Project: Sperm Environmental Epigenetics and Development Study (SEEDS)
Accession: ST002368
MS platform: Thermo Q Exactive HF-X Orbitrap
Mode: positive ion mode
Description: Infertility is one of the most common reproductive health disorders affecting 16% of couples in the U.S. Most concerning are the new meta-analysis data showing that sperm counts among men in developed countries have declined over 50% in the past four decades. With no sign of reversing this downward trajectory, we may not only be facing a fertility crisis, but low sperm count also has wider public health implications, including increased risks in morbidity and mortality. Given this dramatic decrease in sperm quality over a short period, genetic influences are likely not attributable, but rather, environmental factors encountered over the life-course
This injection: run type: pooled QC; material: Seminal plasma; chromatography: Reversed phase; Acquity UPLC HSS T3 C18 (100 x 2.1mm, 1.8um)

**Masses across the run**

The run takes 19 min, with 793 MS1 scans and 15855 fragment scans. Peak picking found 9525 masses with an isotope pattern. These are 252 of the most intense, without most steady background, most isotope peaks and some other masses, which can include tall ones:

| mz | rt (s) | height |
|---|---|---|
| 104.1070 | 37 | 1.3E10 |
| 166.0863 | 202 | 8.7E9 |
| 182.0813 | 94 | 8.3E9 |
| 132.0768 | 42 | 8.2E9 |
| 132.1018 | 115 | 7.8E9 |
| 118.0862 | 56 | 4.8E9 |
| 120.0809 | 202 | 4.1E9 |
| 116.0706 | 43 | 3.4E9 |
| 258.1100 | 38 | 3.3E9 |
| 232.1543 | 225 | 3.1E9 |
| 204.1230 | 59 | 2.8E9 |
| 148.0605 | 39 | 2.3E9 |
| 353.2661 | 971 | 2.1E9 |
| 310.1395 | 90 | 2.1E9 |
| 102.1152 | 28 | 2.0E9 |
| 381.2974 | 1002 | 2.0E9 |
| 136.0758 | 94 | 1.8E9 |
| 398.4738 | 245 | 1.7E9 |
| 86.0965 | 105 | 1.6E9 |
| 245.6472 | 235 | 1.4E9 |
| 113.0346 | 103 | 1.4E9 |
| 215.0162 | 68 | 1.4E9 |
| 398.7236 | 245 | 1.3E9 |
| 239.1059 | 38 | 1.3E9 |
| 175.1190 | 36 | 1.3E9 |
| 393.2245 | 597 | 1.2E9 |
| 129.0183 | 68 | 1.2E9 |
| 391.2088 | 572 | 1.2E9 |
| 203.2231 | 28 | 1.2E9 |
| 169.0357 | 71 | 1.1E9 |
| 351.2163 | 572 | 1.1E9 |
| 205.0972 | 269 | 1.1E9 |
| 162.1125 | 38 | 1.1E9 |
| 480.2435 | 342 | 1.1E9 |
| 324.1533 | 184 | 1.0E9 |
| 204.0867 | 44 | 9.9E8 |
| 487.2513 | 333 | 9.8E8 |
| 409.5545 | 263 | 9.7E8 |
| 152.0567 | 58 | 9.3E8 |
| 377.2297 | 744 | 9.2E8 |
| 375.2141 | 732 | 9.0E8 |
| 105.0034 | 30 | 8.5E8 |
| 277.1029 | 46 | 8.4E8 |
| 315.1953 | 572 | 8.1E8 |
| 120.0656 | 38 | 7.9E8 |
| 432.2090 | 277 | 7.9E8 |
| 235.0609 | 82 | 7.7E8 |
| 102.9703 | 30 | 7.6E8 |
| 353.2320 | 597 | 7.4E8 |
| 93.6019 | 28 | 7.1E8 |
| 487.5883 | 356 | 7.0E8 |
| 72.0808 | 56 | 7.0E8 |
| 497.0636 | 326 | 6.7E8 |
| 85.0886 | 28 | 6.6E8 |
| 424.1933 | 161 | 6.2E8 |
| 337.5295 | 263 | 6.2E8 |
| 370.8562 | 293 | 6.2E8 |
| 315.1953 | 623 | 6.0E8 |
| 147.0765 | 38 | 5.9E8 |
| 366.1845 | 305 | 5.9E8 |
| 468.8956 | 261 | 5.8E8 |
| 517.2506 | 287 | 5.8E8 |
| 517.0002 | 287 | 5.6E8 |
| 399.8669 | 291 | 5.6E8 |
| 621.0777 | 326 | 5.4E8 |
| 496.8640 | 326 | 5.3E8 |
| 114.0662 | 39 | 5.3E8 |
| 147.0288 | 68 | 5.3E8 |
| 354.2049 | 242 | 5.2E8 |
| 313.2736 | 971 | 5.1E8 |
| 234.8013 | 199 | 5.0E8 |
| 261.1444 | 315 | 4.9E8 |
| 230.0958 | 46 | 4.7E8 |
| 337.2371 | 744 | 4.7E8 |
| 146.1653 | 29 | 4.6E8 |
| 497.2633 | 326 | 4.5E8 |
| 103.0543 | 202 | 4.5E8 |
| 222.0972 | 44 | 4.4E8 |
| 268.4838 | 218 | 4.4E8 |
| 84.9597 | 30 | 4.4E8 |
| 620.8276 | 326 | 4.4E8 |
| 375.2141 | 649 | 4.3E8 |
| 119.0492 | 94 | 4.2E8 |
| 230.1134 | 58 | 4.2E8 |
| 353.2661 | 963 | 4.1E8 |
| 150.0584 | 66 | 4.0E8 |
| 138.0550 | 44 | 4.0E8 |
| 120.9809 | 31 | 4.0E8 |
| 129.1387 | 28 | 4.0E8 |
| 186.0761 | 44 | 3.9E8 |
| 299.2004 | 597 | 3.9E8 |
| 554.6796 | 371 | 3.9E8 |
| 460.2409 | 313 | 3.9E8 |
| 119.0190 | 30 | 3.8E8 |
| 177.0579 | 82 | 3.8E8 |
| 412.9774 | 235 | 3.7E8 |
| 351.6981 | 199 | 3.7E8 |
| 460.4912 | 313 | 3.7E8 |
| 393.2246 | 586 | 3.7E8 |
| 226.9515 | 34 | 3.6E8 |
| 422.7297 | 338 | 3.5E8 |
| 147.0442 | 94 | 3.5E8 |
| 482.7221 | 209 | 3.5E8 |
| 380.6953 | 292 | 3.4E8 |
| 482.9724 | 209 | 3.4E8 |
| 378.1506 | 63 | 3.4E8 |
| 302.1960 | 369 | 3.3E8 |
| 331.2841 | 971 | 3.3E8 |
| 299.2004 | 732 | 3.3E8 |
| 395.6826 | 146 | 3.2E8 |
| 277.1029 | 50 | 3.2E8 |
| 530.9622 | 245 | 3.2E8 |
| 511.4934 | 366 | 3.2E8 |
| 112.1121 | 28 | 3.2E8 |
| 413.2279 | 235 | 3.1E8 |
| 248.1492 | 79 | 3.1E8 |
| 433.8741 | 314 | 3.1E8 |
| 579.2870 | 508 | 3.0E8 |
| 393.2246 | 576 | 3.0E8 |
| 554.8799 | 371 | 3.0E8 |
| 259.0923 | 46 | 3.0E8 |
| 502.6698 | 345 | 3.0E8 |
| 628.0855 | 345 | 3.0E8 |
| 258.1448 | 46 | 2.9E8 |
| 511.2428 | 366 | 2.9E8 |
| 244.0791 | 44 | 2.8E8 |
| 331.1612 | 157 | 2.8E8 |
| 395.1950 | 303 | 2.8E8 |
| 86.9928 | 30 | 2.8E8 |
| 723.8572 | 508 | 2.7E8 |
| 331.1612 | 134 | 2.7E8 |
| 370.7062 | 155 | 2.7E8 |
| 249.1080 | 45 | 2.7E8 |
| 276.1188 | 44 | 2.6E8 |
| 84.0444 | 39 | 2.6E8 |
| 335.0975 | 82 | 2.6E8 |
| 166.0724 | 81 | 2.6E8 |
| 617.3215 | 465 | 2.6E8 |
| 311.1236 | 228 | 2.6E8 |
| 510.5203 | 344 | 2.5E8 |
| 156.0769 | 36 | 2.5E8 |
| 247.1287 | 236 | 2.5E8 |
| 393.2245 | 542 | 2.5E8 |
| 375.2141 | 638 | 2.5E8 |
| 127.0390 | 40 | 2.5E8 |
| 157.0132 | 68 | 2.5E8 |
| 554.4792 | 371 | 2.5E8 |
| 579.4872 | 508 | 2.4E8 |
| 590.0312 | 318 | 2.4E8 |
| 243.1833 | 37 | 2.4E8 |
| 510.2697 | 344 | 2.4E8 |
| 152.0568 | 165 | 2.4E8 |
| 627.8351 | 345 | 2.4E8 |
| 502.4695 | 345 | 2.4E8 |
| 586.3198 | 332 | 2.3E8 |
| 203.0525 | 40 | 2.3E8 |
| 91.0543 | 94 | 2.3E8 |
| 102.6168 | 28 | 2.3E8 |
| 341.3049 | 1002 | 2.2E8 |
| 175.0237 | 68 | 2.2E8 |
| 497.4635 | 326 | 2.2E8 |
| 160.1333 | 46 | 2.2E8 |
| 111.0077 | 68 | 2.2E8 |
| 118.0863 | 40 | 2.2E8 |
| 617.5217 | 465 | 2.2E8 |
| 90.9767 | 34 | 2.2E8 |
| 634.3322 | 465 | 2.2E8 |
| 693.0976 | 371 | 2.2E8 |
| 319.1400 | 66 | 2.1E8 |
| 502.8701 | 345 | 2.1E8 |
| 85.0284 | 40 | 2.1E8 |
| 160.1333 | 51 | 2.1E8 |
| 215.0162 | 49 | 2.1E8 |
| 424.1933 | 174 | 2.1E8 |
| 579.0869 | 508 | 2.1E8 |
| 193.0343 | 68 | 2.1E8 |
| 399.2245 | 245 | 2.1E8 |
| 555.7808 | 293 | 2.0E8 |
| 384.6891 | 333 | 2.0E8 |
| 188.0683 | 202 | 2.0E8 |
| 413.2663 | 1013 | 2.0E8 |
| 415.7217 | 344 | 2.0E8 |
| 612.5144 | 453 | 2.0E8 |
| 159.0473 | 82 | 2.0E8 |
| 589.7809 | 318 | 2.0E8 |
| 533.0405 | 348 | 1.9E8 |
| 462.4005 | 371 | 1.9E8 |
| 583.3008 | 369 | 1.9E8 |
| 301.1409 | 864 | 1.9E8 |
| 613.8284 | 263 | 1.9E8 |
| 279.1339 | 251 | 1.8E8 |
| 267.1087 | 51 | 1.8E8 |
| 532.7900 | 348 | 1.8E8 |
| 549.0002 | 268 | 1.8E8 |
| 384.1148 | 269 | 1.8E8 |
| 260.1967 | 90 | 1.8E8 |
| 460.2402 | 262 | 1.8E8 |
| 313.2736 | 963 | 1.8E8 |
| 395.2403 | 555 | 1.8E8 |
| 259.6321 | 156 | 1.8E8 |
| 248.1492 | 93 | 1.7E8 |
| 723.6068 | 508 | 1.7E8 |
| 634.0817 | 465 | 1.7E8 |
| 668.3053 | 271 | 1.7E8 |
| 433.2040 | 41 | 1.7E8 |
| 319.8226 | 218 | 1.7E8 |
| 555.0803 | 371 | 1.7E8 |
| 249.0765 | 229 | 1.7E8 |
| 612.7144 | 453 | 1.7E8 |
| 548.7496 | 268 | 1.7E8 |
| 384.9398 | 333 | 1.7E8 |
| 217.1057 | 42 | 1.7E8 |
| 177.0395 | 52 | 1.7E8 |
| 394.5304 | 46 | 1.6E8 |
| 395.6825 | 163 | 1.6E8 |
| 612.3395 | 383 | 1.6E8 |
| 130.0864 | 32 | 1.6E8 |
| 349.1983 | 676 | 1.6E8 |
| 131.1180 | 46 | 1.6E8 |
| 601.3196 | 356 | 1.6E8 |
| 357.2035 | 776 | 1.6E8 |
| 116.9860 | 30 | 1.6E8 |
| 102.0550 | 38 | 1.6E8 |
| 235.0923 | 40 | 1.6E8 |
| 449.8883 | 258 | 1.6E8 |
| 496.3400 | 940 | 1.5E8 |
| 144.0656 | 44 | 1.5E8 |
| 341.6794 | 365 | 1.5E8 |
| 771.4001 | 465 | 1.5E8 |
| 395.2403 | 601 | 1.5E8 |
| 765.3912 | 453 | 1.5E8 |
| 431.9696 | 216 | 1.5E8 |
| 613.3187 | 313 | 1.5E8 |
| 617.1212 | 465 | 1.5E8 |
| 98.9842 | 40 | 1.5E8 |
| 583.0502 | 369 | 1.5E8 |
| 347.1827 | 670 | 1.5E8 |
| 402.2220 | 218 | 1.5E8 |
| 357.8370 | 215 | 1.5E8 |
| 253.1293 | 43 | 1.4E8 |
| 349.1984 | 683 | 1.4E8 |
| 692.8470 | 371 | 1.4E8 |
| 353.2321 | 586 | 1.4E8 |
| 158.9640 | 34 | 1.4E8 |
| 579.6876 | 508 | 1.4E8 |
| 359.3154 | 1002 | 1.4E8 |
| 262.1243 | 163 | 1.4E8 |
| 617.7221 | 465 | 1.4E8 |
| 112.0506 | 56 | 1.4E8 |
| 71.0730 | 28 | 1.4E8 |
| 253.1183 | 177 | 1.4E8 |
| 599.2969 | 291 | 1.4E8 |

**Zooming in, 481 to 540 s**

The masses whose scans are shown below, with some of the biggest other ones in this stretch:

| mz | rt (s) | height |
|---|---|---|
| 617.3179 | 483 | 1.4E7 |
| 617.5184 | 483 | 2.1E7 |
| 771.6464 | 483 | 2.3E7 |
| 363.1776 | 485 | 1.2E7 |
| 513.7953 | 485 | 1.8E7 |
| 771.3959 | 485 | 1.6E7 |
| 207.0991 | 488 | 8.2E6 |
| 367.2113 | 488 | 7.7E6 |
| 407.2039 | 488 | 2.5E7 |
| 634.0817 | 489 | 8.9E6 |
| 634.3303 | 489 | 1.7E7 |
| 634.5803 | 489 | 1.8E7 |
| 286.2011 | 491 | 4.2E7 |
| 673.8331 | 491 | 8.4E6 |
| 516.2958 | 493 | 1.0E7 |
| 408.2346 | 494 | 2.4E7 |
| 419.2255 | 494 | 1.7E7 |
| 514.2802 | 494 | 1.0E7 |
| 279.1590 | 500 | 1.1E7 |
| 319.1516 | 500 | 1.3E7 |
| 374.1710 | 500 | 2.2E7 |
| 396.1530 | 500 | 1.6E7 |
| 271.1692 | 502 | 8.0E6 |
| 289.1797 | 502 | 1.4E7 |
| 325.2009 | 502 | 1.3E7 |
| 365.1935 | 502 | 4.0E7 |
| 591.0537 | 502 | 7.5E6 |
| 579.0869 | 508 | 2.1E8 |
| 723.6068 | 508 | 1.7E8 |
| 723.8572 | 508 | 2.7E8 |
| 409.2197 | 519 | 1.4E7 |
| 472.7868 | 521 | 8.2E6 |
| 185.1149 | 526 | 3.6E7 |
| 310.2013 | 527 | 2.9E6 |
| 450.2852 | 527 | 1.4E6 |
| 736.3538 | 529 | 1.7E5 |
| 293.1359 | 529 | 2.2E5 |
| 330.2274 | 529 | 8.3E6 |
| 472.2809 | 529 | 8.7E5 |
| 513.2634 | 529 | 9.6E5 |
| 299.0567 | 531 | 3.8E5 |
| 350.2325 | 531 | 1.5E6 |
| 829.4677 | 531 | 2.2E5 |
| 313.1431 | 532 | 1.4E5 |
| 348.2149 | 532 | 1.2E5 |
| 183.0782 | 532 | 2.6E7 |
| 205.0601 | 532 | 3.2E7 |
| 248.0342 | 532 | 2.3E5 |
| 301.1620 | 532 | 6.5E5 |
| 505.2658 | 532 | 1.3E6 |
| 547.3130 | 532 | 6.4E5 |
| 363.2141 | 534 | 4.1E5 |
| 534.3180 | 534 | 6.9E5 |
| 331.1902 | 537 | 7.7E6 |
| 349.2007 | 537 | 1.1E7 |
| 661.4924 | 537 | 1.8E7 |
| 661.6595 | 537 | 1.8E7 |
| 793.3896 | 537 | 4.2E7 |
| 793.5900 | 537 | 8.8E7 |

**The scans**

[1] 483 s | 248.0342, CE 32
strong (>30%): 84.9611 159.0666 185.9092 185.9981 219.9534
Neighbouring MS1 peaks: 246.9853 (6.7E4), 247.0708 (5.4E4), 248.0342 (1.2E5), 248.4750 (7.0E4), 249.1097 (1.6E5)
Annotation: Reads as inorganic or metal-containing ion. A better scan would help confirm this. (p = 0.78)

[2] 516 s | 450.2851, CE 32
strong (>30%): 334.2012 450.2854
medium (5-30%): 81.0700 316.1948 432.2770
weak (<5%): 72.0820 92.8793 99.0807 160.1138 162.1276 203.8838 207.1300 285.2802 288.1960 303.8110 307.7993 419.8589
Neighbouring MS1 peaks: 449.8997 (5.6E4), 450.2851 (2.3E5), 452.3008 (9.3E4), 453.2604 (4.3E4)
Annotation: Best ion formula, uncertain: C25H40NO6+. (p = 0.83).
Fragment ions:
- 81.0700: C6H9+
- 99.0807: C6H11O+
- 162.1276: C11H16N+
- 288.1960: C18H26NO2+
- 334.2012: C19H28NO4+
- 450.2854: precursor

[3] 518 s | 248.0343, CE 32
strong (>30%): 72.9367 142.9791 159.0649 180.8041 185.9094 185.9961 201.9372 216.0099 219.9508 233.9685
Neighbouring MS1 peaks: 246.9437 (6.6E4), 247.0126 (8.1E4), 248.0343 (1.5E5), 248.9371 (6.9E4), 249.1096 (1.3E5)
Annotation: Reads as inorganic or metal-containing ion. A better scan would help confirm this. (p = 0.78)

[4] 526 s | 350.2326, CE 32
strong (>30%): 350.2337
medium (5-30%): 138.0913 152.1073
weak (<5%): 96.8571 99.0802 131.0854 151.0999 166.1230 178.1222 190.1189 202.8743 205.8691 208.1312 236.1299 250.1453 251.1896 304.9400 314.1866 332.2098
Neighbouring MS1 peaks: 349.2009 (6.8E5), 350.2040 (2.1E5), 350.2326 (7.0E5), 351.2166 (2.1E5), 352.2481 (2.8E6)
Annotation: The ion is C20H32NO4+. (p = 0.99).
Fragment ions:
- 99.0802: C6H11O+
- 131.0854: C10H11+
- 138.0913: C8H12NO+
- 151.0999: C9H13NO+•
- 152.1073: C9H14NO+
- 166.1230: C10H16NO+
- 178.1222: C11H16NO+
- 350.2337: precursor

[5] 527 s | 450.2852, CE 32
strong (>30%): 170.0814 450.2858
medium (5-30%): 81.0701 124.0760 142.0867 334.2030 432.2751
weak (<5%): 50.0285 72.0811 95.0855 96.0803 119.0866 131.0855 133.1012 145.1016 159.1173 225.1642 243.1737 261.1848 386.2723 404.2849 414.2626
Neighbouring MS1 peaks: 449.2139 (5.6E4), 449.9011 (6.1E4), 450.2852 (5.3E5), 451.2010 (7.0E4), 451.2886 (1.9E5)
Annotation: The ion is C25H40NO6+. (p = 0.98).
Fragment ions:
- 72.0811: C4H10N+
- 81.0701: C6H9+
- 95.0855: C7H11+
- 96.0803: C6H10N+
- 119.0866: C9H11+
- 124.0760: C7H10NO+
- 131.0855: C10H11+
- 133.1012: C10H13+
- 142.0867: C7H12NO2+
- 145.1016: C11H13+
- 159.1173: C12H15+
- 170.0814: C8H12NO3+
- 225.1642: C17H21+
- 243.1737: C17H23O+
- 261.1848: C17H25O2+
- 432.2751: C25H38NO5+ loss of H2O
- 450.2858: precursor

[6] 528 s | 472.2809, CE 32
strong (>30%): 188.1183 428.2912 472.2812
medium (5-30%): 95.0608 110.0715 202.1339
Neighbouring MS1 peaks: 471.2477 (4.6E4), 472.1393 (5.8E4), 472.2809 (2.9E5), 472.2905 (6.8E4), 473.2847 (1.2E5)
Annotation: Best ion formula, uncertain: C26H38N3O5+. (p = 0.66).
Fragment ions:
- 95.0608: C5H7N2+
- 110.0715: C5H8N3+
- 188.1183: C11H14N3+
- 202.1339: C12H16N3+
- 428.2912: C25H38N3O3+ loss of CO2
- 472.2812: precursor

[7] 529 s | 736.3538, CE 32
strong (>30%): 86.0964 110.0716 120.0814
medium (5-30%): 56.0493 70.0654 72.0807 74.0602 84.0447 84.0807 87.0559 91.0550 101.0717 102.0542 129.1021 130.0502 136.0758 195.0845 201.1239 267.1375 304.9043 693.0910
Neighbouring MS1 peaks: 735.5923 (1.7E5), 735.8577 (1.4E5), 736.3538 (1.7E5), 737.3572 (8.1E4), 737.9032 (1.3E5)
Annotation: Fragments with one fitting formula: 136.0758 C8H10NO+, 130.0502 C5H8NO3+, 129.1021 C6H13N2O+, 120.0814 C8H10N+, 110.0716 C5H8N3+, 87.0559 C3H7N2O+, 86.0964 C5H12N+, 84.0807 C5H10N+, 84.0447 C4H6NO+, 74.0602 C3H8NO+, 72.0807 C4H10N+, 70.0654 C4H8N+, 56.0493 C3H6N+. The spectrum may be mixed.

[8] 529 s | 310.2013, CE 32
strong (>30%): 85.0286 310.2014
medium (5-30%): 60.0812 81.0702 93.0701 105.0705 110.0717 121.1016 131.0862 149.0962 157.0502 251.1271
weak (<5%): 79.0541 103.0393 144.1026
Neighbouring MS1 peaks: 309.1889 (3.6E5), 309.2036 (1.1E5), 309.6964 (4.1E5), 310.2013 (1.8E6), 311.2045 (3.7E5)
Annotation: CAR 10:3, C17H27NO4, [M+H]+; acylcarnitine by its class-specific fragments. Double-bond position and branching are not determined.
Fragment ions:
- 60.0812: C3H10N+
- 81.0702: C6H9+
- 85.0286: C4H5O2+
- 93.0701: C7H9+
- 105.0705: C8H9+
- 121.1016: C9H13+
- 131.0862: C10H11+
- 149.0962: C10H13O+
- 157.0502: C7H9O4+
- 251.1271: C14H19O4+ loss of C3H9N
- 310.2014: precursor

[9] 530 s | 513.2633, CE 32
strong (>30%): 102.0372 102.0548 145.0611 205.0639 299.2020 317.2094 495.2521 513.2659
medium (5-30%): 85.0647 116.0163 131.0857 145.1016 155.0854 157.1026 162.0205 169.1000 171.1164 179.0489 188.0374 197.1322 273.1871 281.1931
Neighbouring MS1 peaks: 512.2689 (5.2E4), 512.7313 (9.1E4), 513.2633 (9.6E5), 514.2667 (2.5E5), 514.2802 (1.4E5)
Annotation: Best ion formula, uncertain: C25H41N2O7S+. (p = 0.63).
Fragment ions:
- 85.0647: C5H9O+
- 102.0372: C4H8NS+
- 102.0548: C4H8NO2+
- 116.0163: C4H6NOS+
- 131.0857: C10H11+
- 145.0611: C5H9N2O3+
- 145.1016: C11H13+
- 155.0854: C12H11+
- 171.1164: C13H15+
- 188.0374: C7H10NO3S+
- 197.1322: C15H17+
- 205.0639: C7H13N2O3S+
- 281.1931: C17H29OS+
- 495.2521: C25H39N2O6S+ loss of H2O
- 513.2659: precursor

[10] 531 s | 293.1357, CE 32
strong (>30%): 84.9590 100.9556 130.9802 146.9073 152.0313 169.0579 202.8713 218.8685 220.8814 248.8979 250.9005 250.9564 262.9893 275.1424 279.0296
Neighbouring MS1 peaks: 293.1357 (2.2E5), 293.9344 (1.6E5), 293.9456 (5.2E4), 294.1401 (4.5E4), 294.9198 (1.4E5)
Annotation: Reads as inorganic or metal-containing ion. A better scan would help confirm this. (p = 0.78)

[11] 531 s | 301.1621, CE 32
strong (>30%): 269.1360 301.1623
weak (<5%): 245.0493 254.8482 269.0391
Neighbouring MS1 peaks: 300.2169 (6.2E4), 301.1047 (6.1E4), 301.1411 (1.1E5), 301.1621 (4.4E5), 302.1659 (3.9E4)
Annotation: Losses from the precursor: CH4O to 269.1360. Ranked ion formulas (unconfirmed): C19H25OS+ 0.19.

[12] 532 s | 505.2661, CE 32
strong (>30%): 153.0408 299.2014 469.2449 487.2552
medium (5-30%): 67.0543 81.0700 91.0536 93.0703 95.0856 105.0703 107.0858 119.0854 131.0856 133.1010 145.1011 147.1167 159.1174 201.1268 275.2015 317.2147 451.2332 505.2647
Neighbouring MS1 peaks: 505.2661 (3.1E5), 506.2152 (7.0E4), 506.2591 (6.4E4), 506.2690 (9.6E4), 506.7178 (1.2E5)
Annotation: Ion C25H37N4O7+, likely [M+H]+ of C25H36N4O7; structure open. (p = 0.80).
Fragment ions:
- 67.0543: C5H7+
- 81.0700: C6H9+
- 91.0536: C7H7+
- 93.0703: C7H9+
- 95.0856: C7H11+
- 105.0703: C8H9+
- 107.0858: C8H11+
- 119.0854: C9H11+
- 131.0856: C10H11+
- 133.1010: C10H13+
- 145.1011: C11H13+
- 147.1167: C11H15+
- 153.0408: C5H5N4O2+
- 159.1174: C12H15+
- 201.1268: C14H17O+
- 275.2015: C18H27O2+
- 299.2014: C20H27O2+
- 451.2332: C25H31N4O4+ loss of 3 H2O
- 469.2449: C25H33N4O5+ loss of 2 H2O
- 487.2552: C25H35N4O6+ loss of H2O
- 505.2647: precursor

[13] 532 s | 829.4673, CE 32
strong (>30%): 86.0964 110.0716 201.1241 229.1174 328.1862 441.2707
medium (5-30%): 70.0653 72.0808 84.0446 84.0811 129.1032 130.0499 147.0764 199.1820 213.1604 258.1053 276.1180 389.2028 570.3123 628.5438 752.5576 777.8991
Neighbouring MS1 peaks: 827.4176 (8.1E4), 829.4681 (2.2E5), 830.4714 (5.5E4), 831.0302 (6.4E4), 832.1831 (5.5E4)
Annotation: Fragments with one fitting formula: 147.0764 C5H11N2O3+, 130.0499 C5H8NO3+, 110.0716 C5H8N3+, 86.0964 C5H12N+, 84.0811 C5H10N+, 84.0446 C4H6NO+, 72.0808 C4H10N+, 70.0653 C4H8N+.

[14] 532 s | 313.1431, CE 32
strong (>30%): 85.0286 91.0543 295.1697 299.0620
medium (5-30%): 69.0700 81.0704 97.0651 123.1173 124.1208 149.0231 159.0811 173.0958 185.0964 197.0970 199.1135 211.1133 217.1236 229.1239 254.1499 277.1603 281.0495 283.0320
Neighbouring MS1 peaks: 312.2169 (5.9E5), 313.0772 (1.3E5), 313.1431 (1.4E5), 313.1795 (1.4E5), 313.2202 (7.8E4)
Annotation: Fragments with one fitting formula: 123.1173 C9H15+, 97.0651 C6H9O+, 91.0543 C7H7+, 85.0286 C4H5O2+, 81.0704 C6H9+, 69.0700 C5H9+. The spectrum may be mixed.

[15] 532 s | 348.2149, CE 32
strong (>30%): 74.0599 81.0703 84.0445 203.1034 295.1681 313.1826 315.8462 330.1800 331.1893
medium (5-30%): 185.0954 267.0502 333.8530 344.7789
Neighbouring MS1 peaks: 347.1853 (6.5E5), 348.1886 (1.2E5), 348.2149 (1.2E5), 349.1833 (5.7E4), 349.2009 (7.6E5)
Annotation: Losses from the precursor: NH3 to 331.1893. Fragments with one fitting formula: 84.0445 C4H6NO+, 81.0703 C6H9+, 74.0599 C3H8NO+.

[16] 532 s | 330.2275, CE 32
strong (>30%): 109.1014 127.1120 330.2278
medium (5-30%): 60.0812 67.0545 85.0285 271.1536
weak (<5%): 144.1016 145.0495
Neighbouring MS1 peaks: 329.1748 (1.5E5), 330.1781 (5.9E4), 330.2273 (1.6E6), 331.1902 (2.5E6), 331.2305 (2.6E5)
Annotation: The ion is C17H32NO5+. (p = 1.00).
Fragment ions:
- 60.0812: C3H10N+
- 67.0545: C5H7+
- 85.0285: C4H5O2+
- 109.1014: C8H13+
- 127.1120: C8H15O+
- 144.1016: C7H14NO2+
- 271.1536: C14H23O5+ loss of C3H9N
- 330.2278: precursor

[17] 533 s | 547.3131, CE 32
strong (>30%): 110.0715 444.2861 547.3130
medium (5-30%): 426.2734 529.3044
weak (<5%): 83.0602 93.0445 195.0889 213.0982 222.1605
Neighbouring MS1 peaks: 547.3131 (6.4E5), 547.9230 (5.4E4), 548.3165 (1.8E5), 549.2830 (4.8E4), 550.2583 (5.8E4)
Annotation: The ion is C28H43N4O7+. (p = 0.97). Likely class: Carboxylic acids and derivatives. A better scan would help confirm this.
Fragment ions:
- 83.0602: C4H7N2+
- 110.0715: C5H8N3+
- 213.0982: C8H13N4O3+
- 222.1605: C12H20N3O+
- 444.2861: C25H38N3O4+
- 529.3044: C28H41N4O6+ loss of H2O
- 547.3130: precursor

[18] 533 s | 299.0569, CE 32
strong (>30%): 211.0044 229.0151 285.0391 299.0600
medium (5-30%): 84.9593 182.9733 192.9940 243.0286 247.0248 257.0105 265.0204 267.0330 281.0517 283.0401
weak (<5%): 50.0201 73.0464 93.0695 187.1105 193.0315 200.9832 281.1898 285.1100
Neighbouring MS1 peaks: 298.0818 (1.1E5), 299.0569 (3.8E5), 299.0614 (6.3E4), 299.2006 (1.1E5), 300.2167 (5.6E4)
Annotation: Losses from the precursor: C3H6 to 257.0105. Fragments with one fitting formula: 93.0695 C7H9+.

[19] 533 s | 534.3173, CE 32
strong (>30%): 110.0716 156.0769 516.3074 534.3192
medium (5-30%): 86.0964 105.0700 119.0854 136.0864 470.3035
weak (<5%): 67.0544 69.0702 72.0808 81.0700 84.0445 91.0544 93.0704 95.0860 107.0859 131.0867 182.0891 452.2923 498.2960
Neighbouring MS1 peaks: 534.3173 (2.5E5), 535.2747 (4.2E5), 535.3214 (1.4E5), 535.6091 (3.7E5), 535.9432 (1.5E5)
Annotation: Losses from the precursor: H2O to 516.3074. Fragments with one fitting formula: 156.0769 C6H10N3O2+, 119.0854 C9H11+, 110.0716 C5H8N3+, 105.0700 C8H9+, 86.0964 C5H12N+.

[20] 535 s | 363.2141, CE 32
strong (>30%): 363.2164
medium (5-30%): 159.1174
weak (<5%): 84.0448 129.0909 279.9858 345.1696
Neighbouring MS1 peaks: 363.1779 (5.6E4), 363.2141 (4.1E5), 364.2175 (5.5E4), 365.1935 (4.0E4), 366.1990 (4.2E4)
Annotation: Fragments with one fitting formula: 159.1174 C12H15+, 129.0909 C7H13O2+, 84.0448 C4H6NO+.

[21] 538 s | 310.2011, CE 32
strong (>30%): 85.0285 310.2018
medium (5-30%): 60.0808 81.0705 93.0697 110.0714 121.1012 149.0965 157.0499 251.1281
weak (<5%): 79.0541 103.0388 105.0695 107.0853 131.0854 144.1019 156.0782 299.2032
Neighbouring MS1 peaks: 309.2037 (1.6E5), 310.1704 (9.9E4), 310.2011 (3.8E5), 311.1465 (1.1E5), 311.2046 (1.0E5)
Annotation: Fragments are those of a acylcarnitine. Mass fits CAR 10:3, C17H27NO4, as [M+H]+. Double-bond position and branching are not determined.
Fragment ions:
- 60.0808: C3H10N+
- 81.0705: C6H9+
- 85.0285: C4H5O2+
- 93.0697: C7H9+
- 105.0695: C8H9+
- 121.1012: C9H13+
- 131.0854: C10H11+
- 144.1019: C7H14NO2+
- 149.0965: C10H13O+
- 157.0499: C7H9O4+
- 251.1281: C14H19O4+ loss of C3H9N
- 310.2018: precursor

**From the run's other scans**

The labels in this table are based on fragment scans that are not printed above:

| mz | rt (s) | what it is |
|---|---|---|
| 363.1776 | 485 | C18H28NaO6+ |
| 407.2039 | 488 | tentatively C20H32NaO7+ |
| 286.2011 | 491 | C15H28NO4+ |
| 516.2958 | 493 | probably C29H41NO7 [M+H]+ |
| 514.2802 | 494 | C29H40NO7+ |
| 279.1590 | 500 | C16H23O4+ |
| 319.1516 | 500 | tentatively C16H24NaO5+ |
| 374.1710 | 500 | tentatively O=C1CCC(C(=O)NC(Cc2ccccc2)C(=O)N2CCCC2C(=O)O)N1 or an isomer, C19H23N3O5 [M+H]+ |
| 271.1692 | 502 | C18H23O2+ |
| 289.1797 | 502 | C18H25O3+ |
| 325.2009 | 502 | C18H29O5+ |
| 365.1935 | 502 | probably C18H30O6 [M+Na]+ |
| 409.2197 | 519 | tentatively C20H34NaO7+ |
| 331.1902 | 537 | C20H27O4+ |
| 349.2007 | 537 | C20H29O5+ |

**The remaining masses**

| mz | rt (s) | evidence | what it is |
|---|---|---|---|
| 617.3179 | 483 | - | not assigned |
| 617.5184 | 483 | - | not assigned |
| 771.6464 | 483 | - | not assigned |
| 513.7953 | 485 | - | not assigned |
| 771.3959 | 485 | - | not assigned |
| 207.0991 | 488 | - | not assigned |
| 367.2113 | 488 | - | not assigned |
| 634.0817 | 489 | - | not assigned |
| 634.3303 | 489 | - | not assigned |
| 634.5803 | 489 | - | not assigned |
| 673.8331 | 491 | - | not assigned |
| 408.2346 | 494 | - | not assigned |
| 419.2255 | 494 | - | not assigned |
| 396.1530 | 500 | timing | probably [M+Na]+ of the molecule that gives 374.1710 (C19H23N3O5) |
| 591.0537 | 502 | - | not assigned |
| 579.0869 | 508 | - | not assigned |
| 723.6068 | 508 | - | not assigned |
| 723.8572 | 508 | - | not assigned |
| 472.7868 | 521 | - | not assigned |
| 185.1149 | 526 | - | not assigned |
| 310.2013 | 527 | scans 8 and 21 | CAR 10:3, C17H27NO4 [M+H]+ |
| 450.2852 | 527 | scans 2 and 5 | tentatively C25H40NO6+ |
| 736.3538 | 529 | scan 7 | not assigned |
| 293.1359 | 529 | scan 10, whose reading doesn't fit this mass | not assigned |
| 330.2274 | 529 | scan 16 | C17H32NO5+ |
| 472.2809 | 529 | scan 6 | tentatively C26H38N3O5+ |
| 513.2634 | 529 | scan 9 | tentatively C25H41N2O7S+ |
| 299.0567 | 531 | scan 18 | not assigned |
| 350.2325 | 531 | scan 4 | C20H32NO4+ |
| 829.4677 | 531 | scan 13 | not assigned |
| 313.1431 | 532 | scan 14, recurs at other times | not assigned (perhaps background, or a peak's tail) |
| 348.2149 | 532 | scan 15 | not assigned |
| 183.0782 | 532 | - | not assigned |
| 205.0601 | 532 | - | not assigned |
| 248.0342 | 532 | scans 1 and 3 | probably an inorganic or metal-containing ion |
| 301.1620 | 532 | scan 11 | not assigned |
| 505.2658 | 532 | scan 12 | probably C25H36N4O7 [M+H]+ |
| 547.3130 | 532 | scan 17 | probably C28H43N4O7+ |
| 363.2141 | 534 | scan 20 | not assigned |
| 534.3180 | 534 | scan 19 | not assigned |
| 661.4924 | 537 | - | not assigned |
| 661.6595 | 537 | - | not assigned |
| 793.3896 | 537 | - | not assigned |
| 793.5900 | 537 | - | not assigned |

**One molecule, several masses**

- At 500 s, 2 masses probably come from one molecule, tentatively O=C1CCC(C(=O)NC(Cc2ccccc2)C(=O)N2CCCC2C(=O)O)N1 or an isomer (C19H23N3O5): 374.1710 [M+H]+ and 396.1530 [M+Na]+.